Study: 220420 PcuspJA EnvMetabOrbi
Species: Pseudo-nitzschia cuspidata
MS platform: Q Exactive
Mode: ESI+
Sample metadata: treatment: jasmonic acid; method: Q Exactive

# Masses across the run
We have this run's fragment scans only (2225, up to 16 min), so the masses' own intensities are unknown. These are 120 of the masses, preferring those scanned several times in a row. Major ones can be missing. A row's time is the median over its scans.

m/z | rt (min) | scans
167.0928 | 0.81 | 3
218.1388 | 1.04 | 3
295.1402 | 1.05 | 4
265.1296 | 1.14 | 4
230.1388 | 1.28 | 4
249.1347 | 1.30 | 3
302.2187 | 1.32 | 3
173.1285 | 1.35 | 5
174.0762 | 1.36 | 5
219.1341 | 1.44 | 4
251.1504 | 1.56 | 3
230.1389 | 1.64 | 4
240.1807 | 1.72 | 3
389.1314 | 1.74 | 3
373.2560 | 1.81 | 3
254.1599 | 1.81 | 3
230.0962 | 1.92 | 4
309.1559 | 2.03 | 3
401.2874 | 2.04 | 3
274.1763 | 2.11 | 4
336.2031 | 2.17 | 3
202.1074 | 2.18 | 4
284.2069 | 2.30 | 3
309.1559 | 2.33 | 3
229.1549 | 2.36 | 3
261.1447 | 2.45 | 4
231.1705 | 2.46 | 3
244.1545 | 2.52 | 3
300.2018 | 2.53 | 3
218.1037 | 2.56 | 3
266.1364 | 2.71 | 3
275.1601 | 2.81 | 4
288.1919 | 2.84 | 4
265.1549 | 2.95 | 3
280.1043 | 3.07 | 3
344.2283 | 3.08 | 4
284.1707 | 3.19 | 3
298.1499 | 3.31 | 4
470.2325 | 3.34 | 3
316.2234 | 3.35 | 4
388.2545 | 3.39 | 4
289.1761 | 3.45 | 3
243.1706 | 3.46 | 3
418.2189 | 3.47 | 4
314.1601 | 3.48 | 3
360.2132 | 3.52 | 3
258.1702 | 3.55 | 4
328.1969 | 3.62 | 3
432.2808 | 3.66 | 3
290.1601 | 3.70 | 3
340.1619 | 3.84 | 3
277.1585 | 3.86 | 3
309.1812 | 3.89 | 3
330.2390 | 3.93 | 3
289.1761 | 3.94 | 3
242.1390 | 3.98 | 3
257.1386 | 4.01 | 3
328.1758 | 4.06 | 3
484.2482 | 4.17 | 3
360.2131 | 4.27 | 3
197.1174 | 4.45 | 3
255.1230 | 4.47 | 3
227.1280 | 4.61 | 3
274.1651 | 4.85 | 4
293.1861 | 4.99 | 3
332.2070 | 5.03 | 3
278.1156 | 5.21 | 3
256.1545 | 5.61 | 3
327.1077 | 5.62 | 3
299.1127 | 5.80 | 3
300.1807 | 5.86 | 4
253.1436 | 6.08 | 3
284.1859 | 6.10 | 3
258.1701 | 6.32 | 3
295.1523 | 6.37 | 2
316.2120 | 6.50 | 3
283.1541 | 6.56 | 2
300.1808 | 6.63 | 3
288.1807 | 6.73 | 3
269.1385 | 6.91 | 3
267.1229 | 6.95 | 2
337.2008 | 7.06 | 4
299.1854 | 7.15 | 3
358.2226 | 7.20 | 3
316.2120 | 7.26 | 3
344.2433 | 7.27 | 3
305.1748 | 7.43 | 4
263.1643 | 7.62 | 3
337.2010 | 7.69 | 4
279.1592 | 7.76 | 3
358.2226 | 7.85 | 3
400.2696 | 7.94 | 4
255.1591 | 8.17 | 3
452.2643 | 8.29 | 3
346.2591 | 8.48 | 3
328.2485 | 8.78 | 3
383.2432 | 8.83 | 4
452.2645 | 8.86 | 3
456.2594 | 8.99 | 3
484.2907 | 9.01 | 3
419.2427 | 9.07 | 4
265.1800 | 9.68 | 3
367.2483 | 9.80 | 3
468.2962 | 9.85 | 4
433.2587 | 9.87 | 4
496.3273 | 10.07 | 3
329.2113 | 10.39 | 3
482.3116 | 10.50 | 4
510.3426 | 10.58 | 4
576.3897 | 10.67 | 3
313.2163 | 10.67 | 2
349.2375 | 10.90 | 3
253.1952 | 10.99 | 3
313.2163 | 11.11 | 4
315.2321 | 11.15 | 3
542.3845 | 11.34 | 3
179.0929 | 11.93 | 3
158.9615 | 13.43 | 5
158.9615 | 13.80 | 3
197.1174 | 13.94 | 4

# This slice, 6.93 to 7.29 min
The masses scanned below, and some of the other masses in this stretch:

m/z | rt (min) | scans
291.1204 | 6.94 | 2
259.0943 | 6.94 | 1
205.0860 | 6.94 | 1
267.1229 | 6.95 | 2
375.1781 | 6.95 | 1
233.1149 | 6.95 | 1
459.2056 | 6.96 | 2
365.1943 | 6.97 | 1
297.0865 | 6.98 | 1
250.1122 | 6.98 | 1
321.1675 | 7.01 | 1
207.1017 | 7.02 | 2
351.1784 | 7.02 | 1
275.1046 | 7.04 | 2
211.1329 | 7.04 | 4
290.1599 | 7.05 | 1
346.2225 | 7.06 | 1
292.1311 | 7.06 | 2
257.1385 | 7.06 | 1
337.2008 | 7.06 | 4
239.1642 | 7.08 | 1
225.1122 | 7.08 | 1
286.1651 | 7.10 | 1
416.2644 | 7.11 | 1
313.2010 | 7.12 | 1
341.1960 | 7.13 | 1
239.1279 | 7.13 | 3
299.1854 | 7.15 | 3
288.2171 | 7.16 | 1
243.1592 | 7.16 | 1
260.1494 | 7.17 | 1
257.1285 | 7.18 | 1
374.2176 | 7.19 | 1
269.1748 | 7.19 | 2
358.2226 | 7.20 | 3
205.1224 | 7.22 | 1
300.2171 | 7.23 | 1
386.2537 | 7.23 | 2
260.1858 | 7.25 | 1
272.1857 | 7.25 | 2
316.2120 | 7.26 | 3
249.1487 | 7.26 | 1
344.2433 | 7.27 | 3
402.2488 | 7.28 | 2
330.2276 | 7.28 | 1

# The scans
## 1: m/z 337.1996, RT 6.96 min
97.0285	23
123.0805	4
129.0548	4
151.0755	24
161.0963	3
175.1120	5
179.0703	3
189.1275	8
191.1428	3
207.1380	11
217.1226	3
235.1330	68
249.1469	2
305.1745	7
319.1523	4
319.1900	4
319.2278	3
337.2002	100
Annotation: Likely formula C19H28O5 ([M+H]+, ion C19H29O5+).
Peak formulas, by exact mass:
  m/z 97.0285 C5H5O2+
  m/z 129.0548 C6H9O3+
  m/z 151.0755 C9H11O2+
  m/z 161.0963 C11H13O+
  m/z 175.1120 C12H15O+
  m/z 179.0703 C10H11O3+
  m/z 189.1275 C13H17O+
  m/z 191.1428 C13H19O+
  m/z 207.1380 C13H19O2+
  m/z 217.1226 C14H17O2+
  m/z 235.1330 C14H19O3+
  m/z 305.1745 C18H25O4+ loss of CH4O
  m/z 319.1900 C19H27O4+ loss of H2O
  m/z 337.2002 C19H29O5+ (precursor)

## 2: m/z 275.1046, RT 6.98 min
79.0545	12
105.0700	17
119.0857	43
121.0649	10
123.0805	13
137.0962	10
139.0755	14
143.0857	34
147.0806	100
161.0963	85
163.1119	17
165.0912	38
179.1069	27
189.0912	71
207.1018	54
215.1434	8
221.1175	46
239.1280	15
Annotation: Tentative composition C13H20ClO4+.
Peak formulas, by exact mass:
  m/z 79.0545 C6H7+
  m/z 105.0700 C8H9+
  m/z 119.0857 C9H11+
  m/z 121.0649 C8H9O+
  m/z 137.0962 C9H13O+
  m/z 139.0755 C8H11O2+
  m/z 143.0857 C11H11+
  m/z 147.0806 C10H11O+
  m/z 161.0963 C11H13O+
  m/z 163.1119 C11H15O+
  m/z 165.0912 C10H13O2+
  m/z 179.1069 C11H15O2+ loss of C2H5ClO2
  m/z 189.0912 C12H13O2+
  m/z 207.1018 C12H15O3+
  m/z 221.1175 C13H17O3+
  m/z 239.1280 C13H19O4+ loss of HCl

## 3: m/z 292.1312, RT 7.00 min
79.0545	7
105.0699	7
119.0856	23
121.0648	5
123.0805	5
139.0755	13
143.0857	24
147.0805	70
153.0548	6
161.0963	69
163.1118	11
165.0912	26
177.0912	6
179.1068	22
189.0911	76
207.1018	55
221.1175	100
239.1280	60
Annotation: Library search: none. Candidate ion formulas, none certain: C12H23NO5P+, score 0.39. By mass alone: 165.0912 C10H13O2+, 163.1118 C11H15O+, 153.0548 C8H9O3+, 143.0857 C11H11+, 139.0755 C8H11O2+, 119.0856 C9H11+, 105.0699 C8H9+, 79.0545 C6H7+.

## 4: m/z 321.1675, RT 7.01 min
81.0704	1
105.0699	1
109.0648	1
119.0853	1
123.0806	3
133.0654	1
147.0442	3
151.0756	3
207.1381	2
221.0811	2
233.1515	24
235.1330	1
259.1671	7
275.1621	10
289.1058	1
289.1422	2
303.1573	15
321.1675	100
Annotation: Likely formula C16H26O5 ([M+Na]+, ion C16H26NaO5+).
Peak formulas, by exact mass:
  m/z 81.0704 C6H9+
  m/z 105.0699 C8H9+
  m/z 109.0648 C7H9O+
  m/z 119.0853 C9H11+
  m/z 133.0654 C9H9O+
  m/z 147.0442 C9H7O2+
  m/z 151.0756 C9H11O2+
  m/z 207.1381 C13H19O2+
  m/z 233.1515 C13H22NaO2+ loss of C3H4O3
  m/z 235.1330 C14H19O3+
  m/z 259.1671 C15H24NaO2+ loss of CH2O3
  m/z 275.1621 C15H24NaO3+ loss of CH2O2
  m/z 289.1422 C15H22NaO4+ loss of CH4O
  m/z 303.1573 C16H24NaO4+ loss of H2O
  m/z 321.1675 C16H26NaO5+ (precursor)
Chance of each structure for C16H26O5 [M+Na]+:
  CC1CCC2(C)C(C)C(O)OC3OC4(C)CCC1C32OO4: 0.13
  CC1CCC2C(C)C(O)OC3OC4(C)CCC1C32COO4: 0.07
  CC1CCC2C(C)C(O)OC3OC4(C)CCCC1C32OO4: 0.03
  something else: 0.77

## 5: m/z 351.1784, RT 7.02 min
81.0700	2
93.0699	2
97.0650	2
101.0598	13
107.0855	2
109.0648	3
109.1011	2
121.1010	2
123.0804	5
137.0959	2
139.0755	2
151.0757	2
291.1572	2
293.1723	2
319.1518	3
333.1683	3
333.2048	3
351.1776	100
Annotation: Likely formula C17H28O6 ([M+Na]+, ion C17H28NaO6+). Another ion of the same compound would help confirm this.
Peak formulas, by exact mass:
  m/z 81.0700 C6H9+
  m/z 93.0699 C7H9+
  m/z 97.0650 C6H9O+
  m/z 101.0598 C5H9O2+
  m/z 107.0855 C8H11+
  m/z 109.0648 C7H9O+
  m/z 109.1011 C8H13+
  m/z 137.0959 C9H13O+
  m/z 139.0755 C8H11O2+
  m/z 151.0757 C9H11O2+
  m/z 291.1572 C15H24NaO4+ loss of C2H4O2
  m/z 293.1723 C15H26NaO4+ loss of C2H2O2
  m/z 319.1518 C16H24NaO5+ loss of CH4O
  m/z 333.1683 C17H26NaO5+ loss of H2O
  m/z 351.1776 C17H28NaO6+ (precursor)

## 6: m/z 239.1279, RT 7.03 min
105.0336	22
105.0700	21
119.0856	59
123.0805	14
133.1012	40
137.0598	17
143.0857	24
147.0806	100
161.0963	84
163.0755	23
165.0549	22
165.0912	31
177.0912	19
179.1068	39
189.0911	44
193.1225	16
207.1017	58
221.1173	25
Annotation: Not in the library, but it fragments like Methyl jasmonate (CCC=CCC1C(=O)CCC1CC(=O)OC) offset by +13.9793 = +O -H2. 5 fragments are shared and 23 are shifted. That gives C13H18O4 ([M+H]+). The formula is firmer than the structure.
Peak formulas, by exact mass:
  m/z 105.0336 C7H5O+
  m/z 105.0700 C8H9+
  m/z 119.0856 C9H11+
  m/z 137.0598 C8H9O2+
  m/z 147.0806 C10H11O+ loss of C3H8O3
  m/z 161.0963 C11H13O+ loss of C2H6O3
  m/z 163.0755 C10H11O2+ loss of C3H8O2
  m/z 165.0549 C9H9O3+ loss of C4H10O
  m/z 165.0912 C10H13O2+ loss of C3H6O2
  m/z 179.1068 C11H15O2+ loss of C2H4O2
  m/z 189.0911 C12H13O2+
  m/z 193.1225 C12H17O2+ loss of CH2O2
  m/z 207.1017 C12H15O3+ loss of CH4O
  m/z 221.1173 C13H17O3+ loss of H2O

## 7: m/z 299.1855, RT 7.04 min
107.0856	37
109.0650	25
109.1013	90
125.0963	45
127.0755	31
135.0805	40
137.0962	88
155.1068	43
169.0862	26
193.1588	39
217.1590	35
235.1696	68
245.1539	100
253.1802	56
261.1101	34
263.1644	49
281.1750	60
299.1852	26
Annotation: The ion is C16H27O5+.
Peak formulas, by exact mass:
  m/z 107.0856 C8H11+
  m/z 109.0650 C7H9O+
  m/z 109.1013 C8H13+
  m/z 125.0963 C8H13O+
  m/z 127.0755 C7H11O2+
  m/z 135.0805 C9H11O+
  m/z 137.0962 C9H13O+
  m/z 155.1068 C9H15O2+
  m/z 169.0862 C9H13O3+
  m/z 193.1588 C13H21O+
  m/z 217.1590 C15H21O+
  m/z 235.1696 C15H23O2+ loss of CH2O2 + H2O
  m/z 245.1539 C16H21O2+ loss of 3 H2O
  m/z 253.1802 C15H25O3+ loss of CH2O2
  m/z 263.1644 C16H23O3+ loss of 2 H2O
  m/z 281.1750 C16H25O4+ loss of H2O
  m/z 299.1852 C16H27O5+ (precursor)

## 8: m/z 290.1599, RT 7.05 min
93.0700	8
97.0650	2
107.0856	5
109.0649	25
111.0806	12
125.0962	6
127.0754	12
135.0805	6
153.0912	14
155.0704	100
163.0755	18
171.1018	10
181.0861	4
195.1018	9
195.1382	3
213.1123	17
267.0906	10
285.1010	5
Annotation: Likely formula C13H20O6 ([M+NH4]+, ion C13H24NO6+).
Peak formulas, by exact mass:
  m/z 93.0700 C7H9+
  m/z 107.0856 C8H11+
  m/z 109.0649 C7H9O+
  m/z 111.0806 C7H11O+
  m/z 125.0962 C8H13O+
  m/z 127.0754 C7H11O2+
  m/z 135.0805 C9H11O+
  m/z 153.0912 C9H13O2+
  m/z 155.0704 C8H11O3+
  m/z 163.0755 C10H11O2+
  m/z 171.1018 C9H15O3+
  m/z 195.1018 C11H15O3+
  m/z 213.1123 C11H17O4+ loss of C2H7NO2

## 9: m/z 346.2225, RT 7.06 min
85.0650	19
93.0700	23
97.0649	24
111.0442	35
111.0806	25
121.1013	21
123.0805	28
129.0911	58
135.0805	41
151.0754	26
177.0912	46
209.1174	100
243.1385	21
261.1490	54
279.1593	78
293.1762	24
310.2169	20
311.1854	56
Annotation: Comes out with scan 5, and the two masses fit one molecule, C17H28O6, as [M+Na]+ there and [M+NH4]+ here. The ion is then C17H32NO6+.
Peak formulas, by exact mass:
  m/z 85.0650 C5H9O+
  m/z 93.0700 C7H9+
  m/z 97.0649 C6H9O+
  m/z 111.0442 C6H7O2+
  m/z 111.0806 C7H11O+
  m/z 129.0911 C7H13O2+
  m/z 135.0805 C9H11O+
  m/z 151.0754 C9H11O2+
  m/z 177.0912 C11H13O2+
  m/z 243.1385 C16H19O2+
  m/z 261.1490 C16H21O3+
  m/z 279.1593 C16H23O4+
  m/z 311.1854 C17H27O5+ loss of H2O + NH3

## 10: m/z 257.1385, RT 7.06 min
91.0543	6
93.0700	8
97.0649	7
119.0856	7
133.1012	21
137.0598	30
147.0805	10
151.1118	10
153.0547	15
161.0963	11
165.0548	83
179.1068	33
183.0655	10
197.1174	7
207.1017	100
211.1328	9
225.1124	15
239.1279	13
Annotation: Likely formula C13H20O5 ([M+H]+, ion C13H21O5+).
Peak formulas, by exact mass:
  m/z 91.0543 C7H7+
  m/z 93.0700 C7H9+
  m/z 97.0649 C6H9O+
  m/z 119.0856 C9H11+
  m/z 137.0598 C8H9O2+
  m/z 147.0805 C10H11O+
  m/z 151.1118 C10H15O+
  m/z 153.0547 C8H9O3+
  m/z 161.0963 C11H13O+
  m/z 179.1068 C11H15O2+ loss of C2H6O3
  m/z 183.0655 C9H11O4+ loss of C4H10O
  m/z 197.1174 C11H17O3+ loss of C2H4O2
  m/z 207.1017 C12H15O3+
  m/z 211.1328 C12H19O3+ loss of CH2O2
  m/z 225.1124 C12H17O4+ loss of CH4O
  m/z 239.1279 C13H19O4+ loss of H2O

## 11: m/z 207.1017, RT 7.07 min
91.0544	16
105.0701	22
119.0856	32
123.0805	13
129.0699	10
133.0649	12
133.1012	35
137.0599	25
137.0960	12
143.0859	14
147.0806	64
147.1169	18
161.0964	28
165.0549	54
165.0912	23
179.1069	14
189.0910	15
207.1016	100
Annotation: The ion is C12H15O3+. May be an in-source fragment.
Peak formulas, by exact mass:
  m/z 91.0544 C7H7+
  m/z 105.0701 C8H9+
  m/z 119.0856 C9H11+ loss of C3H4O3
  m/z 129.0699 C10H9+ loss of C2H6O3
  m/z 133.0649 C9H9O+ loss of C3H6O2
  m/z 137.0599 C8H9O2+ loss of C4H6O
  m/z 137.0960 C9H13O+ loss of C3H2O2
  m/z 143.0859 C11H11+ loss of CH2O2 + H2O
  m/z 147.0806 C10H11O+ loss of C2H4O2
  m/z 161.0964 C11H13O+ loss of CH2O2
  m/z 165.0549 C9H9O3+ loss of C3H6
  m/z 165.0912 C10H13O2+ loss of C2H2O
  m/z 179.1069 C11H15O2+ loss of CO
  m/z 189.0910 C12H13O2+ loss of H2O
  m/z 207.1016 C12H15O3+ (precursor)

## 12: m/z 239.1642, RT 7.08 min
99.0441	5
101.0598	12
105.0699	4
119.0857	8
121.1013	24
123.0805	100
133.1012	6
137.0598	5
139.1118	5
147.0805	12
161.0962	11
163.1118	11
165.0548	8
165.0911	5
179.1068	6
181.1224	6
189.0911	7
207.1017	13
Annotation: Likely formula C14H22O3 ([M+H]+, ion C14H23O3+).
Peak formulas, by exact mass:
  m/z 99.0441 C5H7O2+
  m/z 101.0598 C5H9O2+
  m/z 119.0857 C9H11+
  m/z 137.0598 C8H9O2+
  m/z 139.1118 C9H15O+
  m/z 161.0962 C11H13O+
  m/z 163.1118 C11H15O+ loss of C3H8O2
  m/z 165.0911 C10H13O2+ loss of C4H10O
  m/z 179.1068 C11H15O2+ loss of C3H8O
  m/z 181.1224 C11H17O2+ loss of C3H6O

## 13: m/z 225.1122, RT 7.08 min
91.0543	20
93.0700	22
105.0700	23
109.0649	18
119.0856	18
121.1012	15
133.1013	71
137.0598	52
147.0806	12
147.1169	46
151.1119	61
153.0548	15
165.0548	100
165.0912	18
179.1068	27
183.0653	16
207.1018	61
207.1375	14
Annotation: The ion is C12H17O4+.
Peak formulas, by exact mass:
  m/z 91.0543 C7H7+
  m/z 93.0700 C7H9+
  m/z 105.0700 C8H9+
  m/z 109.0649 C7H9O+
  m/z 119.0856 C9H11+
  m/z 137.0598 C8H9O2+ loss of C4H8O2
  m/z 147.0806 C10H11O+ loss of C2H6O3
  m/z 147.1169 C11H15+ loss of CH2O4
  m/z 151.1119 C10H15O+ loss of C2H2O3
  m/z 153.0548 C8H9O3+ loss of C4H8O
  m/z 165.0548 C9H9O3+ loss of C3H8O
  m/z 165.0912 C10H13O2+ loss of C2H4O2
  m/z 179.1068 C11H15O2+ loss of CH2O2
  m/z 183.0653 C9H11O4+ loss of C3H6
  m/z 207.1018 C12H15O3+ loss of H2O

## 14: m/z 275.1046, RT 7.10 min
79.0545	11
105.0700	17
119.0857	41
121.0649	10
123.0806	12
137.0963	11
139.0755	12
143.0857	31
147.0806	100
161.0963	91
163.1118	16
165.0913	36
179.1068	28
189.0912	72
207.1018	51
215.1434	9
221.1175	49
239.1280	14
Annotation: Tentative composition C13H20ClO4+.
Peak formulas, by exact mass:
  m/z 79.0545 C6H7+
  m/z 105.0700 C8H9+
  m/z 119.0857 C9H11+
  m/z 121.0649 C8H9O+
  m/z 137.0963 C9H13O+
  m/z 139.0755 C8H11O2+
  m/z 143.0857 C11H11+
  m/z 147.0806 C10H11O+
  m/z 161.0963 C11H13O+
  m/z 163.1118 C11H15O+
  m/z 165.0913 C10H13O2+
  m/z 179.1068 C11H15O2+ loss of C2H5ClO2
  m/z 189.0912 C12H13O2+
  m/z 207.1018 C12H15O3+
  m/z 221.1175 C13H17O3+
  m/z 239.1280 C13H19O4+ loss of HCl

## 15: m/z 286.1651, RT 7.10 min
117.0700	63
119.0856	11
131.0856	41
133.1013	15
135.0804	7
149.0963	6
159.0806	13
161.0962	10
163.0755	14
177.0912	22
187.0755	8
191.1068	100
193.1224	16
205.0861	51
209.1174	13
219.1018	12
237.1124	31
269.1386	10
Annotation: The ion is C14H24NO5+.
Peak formulas, by exact mass:
  m/z 117.0700 C9H9+
  m/z 119.0856 C9H11+
  m/z 135.0804 C9H11O+
  m/z 149.0963 C10H13O+
  m/z 159.0806 C11H11O+
  m/z 161.0962 C11H13O+
  m/z 177.0912 C11H13O2+
  m/z 187.0755 C12H11O2+
  m/z 191.1068 C12H15O2+
  m/z 193.1224 C12H17O2+ loss of C2H7NO3
  m/z 205.0861 C12H13O3+
  m/z 209.1174 C12H17O3+ loss of C2H7NO2
  m/z 219.1018 C13H15O3+
  m/z 237.1124 C13H17O4+
  m/z 269.1386 C14H21O5+ loss of NH3

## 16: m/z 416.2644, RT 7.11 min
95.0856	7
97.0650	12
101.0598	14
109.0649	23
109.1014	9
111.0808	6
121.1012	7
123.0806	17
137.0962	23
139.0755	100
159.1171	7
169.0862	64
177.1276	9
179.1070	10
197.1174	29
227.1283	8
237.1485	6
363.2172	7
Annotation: Likely formula C21H34O7 ([M+NH4]+, ion C21H38NO7+).
Peak formulas, by exact mass:
  m/z 95.0856 C7H11+
  m/z 97.0650 C6H9O+
  m/z 101.0598 C5H9O2+
  m/z 109.0649 C7H9O+
  m/z 109.1014 C8H13+
  m/z 111.0808 C7H11O+
  m/z 137.0962 C9H13O+
  m/z 139.0755 C8H11O2+
  m/z 159.1171 C12H15+
  m/z 169.0862 C9H13O3+
  m/z 177.1276 C12H17O+
  m/z 179.1070 C11H15O2+
  m/z 197.1174 C11H17O3+
  m/z 227.1283 C12H19O4+
  m/z 237.1485 C14H21O3+
  m/z 363.2172 C21H31O5+ loss of 2 H2O + NH3

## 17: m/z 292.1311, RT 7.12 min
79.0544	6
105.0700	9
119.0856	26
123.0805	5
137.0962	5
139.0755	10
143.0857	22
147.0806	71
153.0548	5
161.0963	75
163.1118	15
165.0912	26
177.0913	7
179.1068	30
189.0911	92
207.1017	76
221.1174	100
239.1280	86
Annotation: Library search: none. Candidate ion formulas, none certain: C12H23NO5P+, score 0.78. Assuming C12H23NO5P+: assigned product ions: 189.0911 C12H13O2+, 179.1068 C11H15O2+, 177.0913 C11H13O2+, 165.0912 C10H13O2+, 163.1118 C11H15O+, 161.0963 C11H13O+, 147.0806 C10H11O+, 143.0857 C11H11+, 139.0755 C8H11O2+, 137.0962 C9H13O+, 119.0856 C9H11+, 105.0700 C8H9+, 79.0544 C6H7+.

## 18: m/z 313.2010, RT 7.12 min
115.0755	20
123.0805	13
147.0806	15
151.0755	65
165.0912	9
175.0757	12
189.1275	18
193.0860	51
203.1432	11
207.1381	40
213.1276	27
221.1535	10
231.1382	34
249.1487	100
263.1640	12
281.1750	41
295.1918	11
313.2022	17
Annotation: Likely formula C17H28O5 ([M+H]+, ion C17H29O5+).
Peak formulas, by exact mass:
  m/z 115.0755 C6H11O2+
  m/z 147.0806 C10H11O+
  m/z 151.0755 C9H11O2+
  m/z 165.0912 C10H13O2+
  m/z 203.1432 C14H19O+
  m/z 207.1381 C13H19O2+
  m/z 213.1276 C15H17O+
  m/z 221.1535 C14H21O2+ loss of C3H8O3
  m/z 231.1382 C15H19O2+
  m/z 249.1487 C15H21O3+
  m/z 263.1640 C16H23O3+
  m/z 281.1750 C16H25O4+ loss of CH4O
  m/z 313.2022 C17H29O5+ (precursor)
Chance of each structure for C17H28O5 [M+H]+:
  Arteether, CCOC1OC2OC3(C)CCC4C(C)CCC(C1C)C24OO3: 0.11
  methyl 9-(2-methoxy-3,4-dimethyl-5-oxofuran-2-yl)nonanoate, COC(=O)CCCCCCCCC1(OC)OC(=O)C(C)=C1C: 0.10
  something else: 0.79

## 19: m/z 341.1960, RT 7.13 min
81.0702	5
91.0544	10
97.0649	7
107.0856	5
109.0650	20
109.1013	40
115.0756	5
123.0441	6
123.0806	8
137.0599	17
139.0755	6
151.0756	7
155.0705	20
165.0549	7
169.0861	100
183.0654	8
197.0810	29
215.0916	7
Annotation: The ion is C18H29O6+.
Peak formulas, by exact mass:
  m/z 81.0702 C6H9+
  m/z 91.0544 C7H7+
  m/z 97.0649 C6H9O+
  m/z 107.0856 C8H11+
  m/z 109.0650 C7H9O+
  m/z 109.1013 C8H13+
  m/z 115.0756 C6H11O2+
  m/z 123.0441 C7H7O2+
  m/z 137.0599 C8H9O2+
  m/z 139.0755 C8H11O2+
  m/z 151.0756 C9H11O2+
  m/z 155.0705 C8H11O3+
  m/z 165.0549 C9H9O3+
  m/z 169.0861 C9H13O3+
  m/z 183.0654 C9H11O4+
  m/z 197.0810 C10H13O4+
  m/z 215.0916 C10H15O5+

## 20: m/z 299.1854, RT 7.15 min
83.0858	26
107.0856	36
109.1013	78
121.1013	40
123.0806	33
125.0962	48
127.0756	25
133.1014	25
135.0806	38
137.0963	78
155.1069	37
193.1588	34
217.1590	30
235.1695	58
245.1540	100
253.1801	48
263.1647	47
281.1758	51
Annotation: The ion is C16H27O5+.
Peak formulas, by exact mass:
  m/z 83.0858 C6H11+
  m/z 107.0856 C8H11+
  m/z 109.1013 C8H13+
  m/z 125.0962 C8H13O+
  m/z 127.0756 C7H11O2+
  m/z 135.0806 C9H11O+
  m/z 137.0963 C9H13O+
  m/z 155.1069 C9H15O2+
  m/z 193.1588 C13H21O+
  m/z 217.1590 C15H21O+
  m/z 235.1695 C15H23O2+ loss of CH2O2 + H2O
  m/z 245.1540 C16H21O2+ loss of 3 H2O
  m/z 253.1801 C15H25O3+ loss of CH2O2
  m/z 263.1647 C16H23O3+ loss of 2 H2O
  m/z 281.1758 C16H25O4+ loss of H2O

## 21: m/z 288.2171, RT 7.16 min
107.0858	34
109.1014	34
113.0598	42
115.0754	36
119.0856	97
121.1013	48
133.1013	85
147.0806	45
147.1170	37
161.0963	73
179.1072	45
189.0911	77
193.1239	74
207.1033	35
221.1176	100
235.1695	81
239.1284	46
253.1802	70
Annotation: The ion is C15H30NO4+.
Peak formulas, by exact mass:
  m/z 107.0858 C8H11+
  m/z 109.1014 C8H13+
  m/z 113.0598 C6H9O2+
  m/z 115.0754 C6H11O2+
  m/z 119.0856 C9H11+
  m/z 147.0806 C10H11O+
  m/z 147.1170 C11H15+
  m/z 235.1695 C15H23O2+ loss of 2 H2O + NH3
  m/z 253.1802 C15H25O3+ loss of H2O + NH3

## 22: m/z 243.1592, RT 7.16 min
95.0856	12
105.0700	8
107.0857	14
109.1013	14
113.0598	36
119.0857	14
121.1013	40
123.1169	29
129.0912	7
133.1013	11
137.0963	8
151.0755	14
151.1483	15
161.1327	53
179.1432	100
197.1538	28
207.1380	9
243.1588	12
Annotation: The ion is C13H23O4+.
Peak formulas, by exact mass:
  m/z 95.0856 C7H11+
  m/z 105.0700 C8H9+
  m/z 107.0857 C8H11+
  m/z 109.1013 C8H13+
  m/z 113.0598 C6H9O2+
  m/z 119.0857 C9H11+
  m/z 123.1169 C9H15+
  m/z 129.0912 C7H13O2+
  m/z 137.0963 C9H13O+
  m/z 151.1483 C11H19+ loss of C2H4O4
  m/z 161.1327 C12H17+
  m/z 179.1432 C12H19O+ loss of CH2O2 + H2O
  m/z 197.1538 C12H21O2+ loss of CH2O2
  m/z 207.1380 C13H19O2+ loss of 2 H2O
  m/z 243.1588 C13H23O4+ (precursor)

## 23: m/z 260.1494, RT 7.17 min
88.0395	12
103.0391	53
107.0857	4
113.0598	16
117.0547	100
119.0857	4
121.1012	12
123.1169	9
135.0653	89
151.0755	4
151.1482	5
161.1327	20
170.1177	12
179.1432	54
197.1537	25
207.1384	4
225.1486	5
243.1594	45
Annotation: Likely formula C12H21NO5 ([M+H]+, ion C12H22NO5+). Likely class: Carboxylic acids and derivatives.
Peak formulas, by exact mass:
  m/z 88.0395 C3H6NO2+
  m/z 103.0391 C4H7O3+
  m/z 107.0857 C8H11+
  m/z 113.0598 C6H9O2+
  m/z 117.0547 C5H9O3+
  m/z 123.1169 C9H15+
  m/z 135.0653 C5H11O4+
  m/z 151.1482 C11H19+
  m/z 170.1177 C9H16NO2+ loss of C3H6O3

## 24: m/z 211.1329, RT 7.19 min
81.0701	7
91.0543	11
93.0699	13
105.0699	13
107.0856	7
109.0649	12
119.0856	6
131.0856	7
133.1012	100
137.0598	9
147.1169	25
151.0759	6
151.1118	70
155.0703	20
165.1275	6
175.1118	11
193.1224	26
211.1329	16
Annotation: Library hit: Jasmonic acid; C12H18O3; [M+H]+; CCC=CCC1C(=O)CCC1CC(=O)O.
Peak formulas, by exact mass:
  m/z 81.0701 C6H9+
  m/z 91.0543 C7H7+
  m/z 93.0699 C7H9+
  m/z 105.0699 C8H9+
  m/z 107.0856 C8H11+
  m/z 109.0649 C7H9O+
  m/z 119.0856 C9H11+ loss of C3H8O3
  m/z 137.0598 C8H9O2+ loss of C4H10O
  m/z 147.1169 C11H15+ loss of CH2O2 + H2O
  m/z 151.0759 C9H11O2+ loss of C3H8O
  m/z 151.1118 C10H15O+ loss of C2H4O2
  m/z 155.0703 C8H11O3+ loss of C4H8
  m/z 165.1275 C11H17O+ loss of CH2O2
  m/z 175.1118 C12H15O+ loss of 2 H2O
  m/z 193.1224 C12H17O2+ loss of H2O
  m/z 211.1329 C12H19O3+ (precursor)

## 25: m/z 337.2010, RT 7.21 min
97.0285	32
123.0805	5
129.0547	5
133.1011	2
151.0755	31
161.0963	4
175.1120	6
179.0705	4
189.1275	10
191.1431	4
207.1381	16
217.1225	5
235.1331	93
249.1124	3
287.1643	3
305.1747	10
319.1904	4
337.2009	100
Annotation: Likely formula C19H28O5 ([M+H]+, ion C19H29O5+).
Peak formulas, by exact mass:
  m/z 97.0285 C5H5O2+
  m/z 129.0547 C6H9O3+
  m/z 151.0755 C9H11O2+
  m/z 161.0963 C11H13O+
  m/z 175.1120 C12H15O+
  m/z 179.0705 C10H11O3+
  m/z 189.1275 C13H17O+
  m/z 191.1431 C13H19O+
  m/z 207.1381 C13H19O2+
  m/z 217.1225 C14H17O2+
  m/z 235.1331 C14H19O3+
  m/z 305.1747 C18H25O4+ loss of CH4O
  m/z 319.1904 C19H27O4+ loss of H2O
  m/z 337.2009 C19H29O5+ (precursor)

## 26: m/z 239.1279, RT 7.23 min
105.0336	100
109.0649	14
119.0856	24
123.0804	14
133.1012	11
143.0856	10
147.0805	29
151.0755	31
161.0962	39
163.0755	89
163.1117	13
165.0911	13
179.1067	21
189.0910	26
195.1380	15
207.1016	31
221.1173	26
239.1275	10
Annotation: The ion is C13H19O4+. Likely class: Benzene and substituted derivatives.
Peak formulas, by exact mass:
  m/z 105.0336 C7H5O+
  m/z 109.0649 C7H9O+
  m/z 119.0856 C9H11+
  m/z 143.0856 C11H11+
  m/z 147.0805 C10H11O+ loss of C3H8O3
  m/z 151.0755 C9H11O2+ loss of C4H8O2
  m/z 161.0962 C11H13O+ loss of C2H6O3
  m/z 163.0755 C10H11O2+ loss of C3H8O2
  m/z 163.1117 C11H15O+ loss of C2H4O3
  m/z 165.0911 C10H13O2+ loss of C3H6O2
  m/z 179.1067 C11H15O2+ loss of C2H4O2
  m/z 189.0910 C12H13O2+
  m/z 195.1380 C12H19O2+ loss of CO2
  m/z 207.1016 C12H15O3+ loss of CH4O
  m/z 221.1173 C13H17O3+ loss of H2O
  m/z 239.1275 C13H19O4+ (precursor)

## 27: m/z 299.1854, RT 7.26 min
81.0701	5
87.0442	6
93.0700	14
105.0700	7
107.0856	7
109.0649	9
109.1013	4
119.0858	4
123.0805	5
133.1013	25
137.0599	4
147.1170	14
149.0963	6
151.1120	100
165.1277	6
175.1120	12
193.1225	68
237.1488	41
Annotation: The ion is C16H27O5+.
Peak formulas, by exact mass:
  m/z 81.0701 C6H9+
  m/z 87.0442 C4H7O2+
  m/z 93.0700 C7H9+
  m/z 105.0700 C8H9+
  m/z 107.0856 C8H11+
  m/z 109.0649 C7H9O+
  m/z 109.1013 C8H13+
  m/z 119.0858 C9H11+
  m/z 137.0599 C8H9O2+
  m/z 147.1170 C11H15+
  m/z 149.0963 C10H13O+
  m/z 151.1120 C10H15O+
  m/z 165.1277 C11H17O+
  m/z 193.1225 C12H17O2+
  m/z 237.1488 C14H21O3+ loss of C2H6O2

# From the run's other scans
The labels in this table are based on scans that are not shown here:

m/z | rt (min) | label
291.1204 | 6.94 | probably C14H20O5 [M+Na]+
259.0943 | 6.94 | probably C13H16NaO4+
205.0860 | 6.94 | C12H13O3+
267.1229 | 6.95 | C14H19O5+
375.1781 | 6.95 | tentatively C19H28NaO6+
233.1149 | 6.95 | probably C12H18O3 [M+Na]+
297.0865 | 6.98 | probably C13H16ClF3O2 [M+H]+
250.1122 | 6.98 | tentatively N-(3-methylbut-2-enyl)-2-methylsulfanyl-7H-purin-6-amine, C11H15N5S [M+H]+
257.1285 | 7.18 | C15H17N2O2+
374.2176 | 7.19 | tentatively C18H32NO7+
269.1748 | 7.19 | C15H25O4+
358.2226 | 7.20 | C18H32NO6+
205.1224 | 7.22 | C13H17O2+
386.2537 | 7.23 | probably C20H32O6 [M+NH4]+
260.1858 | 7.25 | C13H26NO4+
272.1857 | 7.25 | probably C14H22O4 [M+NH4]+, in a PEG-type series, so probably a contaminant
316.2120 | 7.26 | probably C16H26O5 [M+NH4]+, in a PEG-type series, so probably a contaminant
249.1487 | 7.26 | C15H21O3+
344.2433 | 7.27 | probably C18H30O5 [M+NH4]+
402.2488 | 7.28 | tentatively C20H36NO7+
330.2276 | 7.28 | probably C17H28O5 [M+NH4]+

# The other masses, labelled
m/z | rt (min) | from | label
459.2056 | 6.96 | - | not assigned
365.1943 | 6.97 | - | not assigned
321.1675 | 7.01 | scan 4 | probably C16H26O5 [M+Na]+
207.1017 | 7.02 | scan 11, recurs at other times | C12H15O3+ (perhaps background, or a peak's tail)
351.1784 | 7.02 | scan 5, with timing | probably [M+Na]+ of the molecule that gives 346.2225 (C17H28O6)
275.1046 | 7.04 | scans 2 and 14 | tentatively C13H20ClO4+
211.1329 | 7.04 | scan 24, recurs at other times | putatively Jasmonic acid, C12H18O3 [M+H]+ (perhaps background, or a peak's tail)
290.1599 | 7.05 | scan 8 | probably C13H20O6 [M+NH4]+
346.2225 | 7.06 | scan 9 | probably C17H28O6 [M+NH4]+
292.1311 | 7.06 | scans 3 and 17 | not assigned
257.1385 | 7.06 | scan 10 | probably C13H20O5 [M+H]+
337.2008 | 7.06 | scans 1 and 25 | probably C19H28O5 [M+H]+
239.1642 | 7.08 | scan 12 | probably C14H22O3 [M+H]+
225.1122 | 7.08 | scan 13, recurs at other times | C12H17O4+ (perhaps background, or a peak's tail)
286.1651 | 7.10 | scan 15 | C14H24NO5+
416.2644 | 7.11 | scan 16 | probably C21H34O7 [M+NH4]+
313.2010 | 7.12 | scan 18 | probably C17H28O5 [M+H]+
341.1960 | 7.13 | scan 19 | C18H29O6+
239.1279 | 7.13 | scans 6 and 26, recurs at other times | probably C13H18O4 [M+H]+ (perhaps background, or a peak's tail)
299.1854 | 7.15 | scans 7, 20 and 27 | C16H27O5+
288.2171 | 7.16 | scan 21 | C15H30NO4+
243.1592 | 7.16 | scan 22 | C13H23O4+
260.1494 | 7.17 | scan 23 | probably C12H21NO5 [M+H]+
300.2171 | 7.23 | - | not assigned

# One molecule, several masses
- At 7.06 min, 2 masses probably come from one molecule, C17H28O6: 346.2225 [M+NH4]+ and 351.1784 [M+Na]+.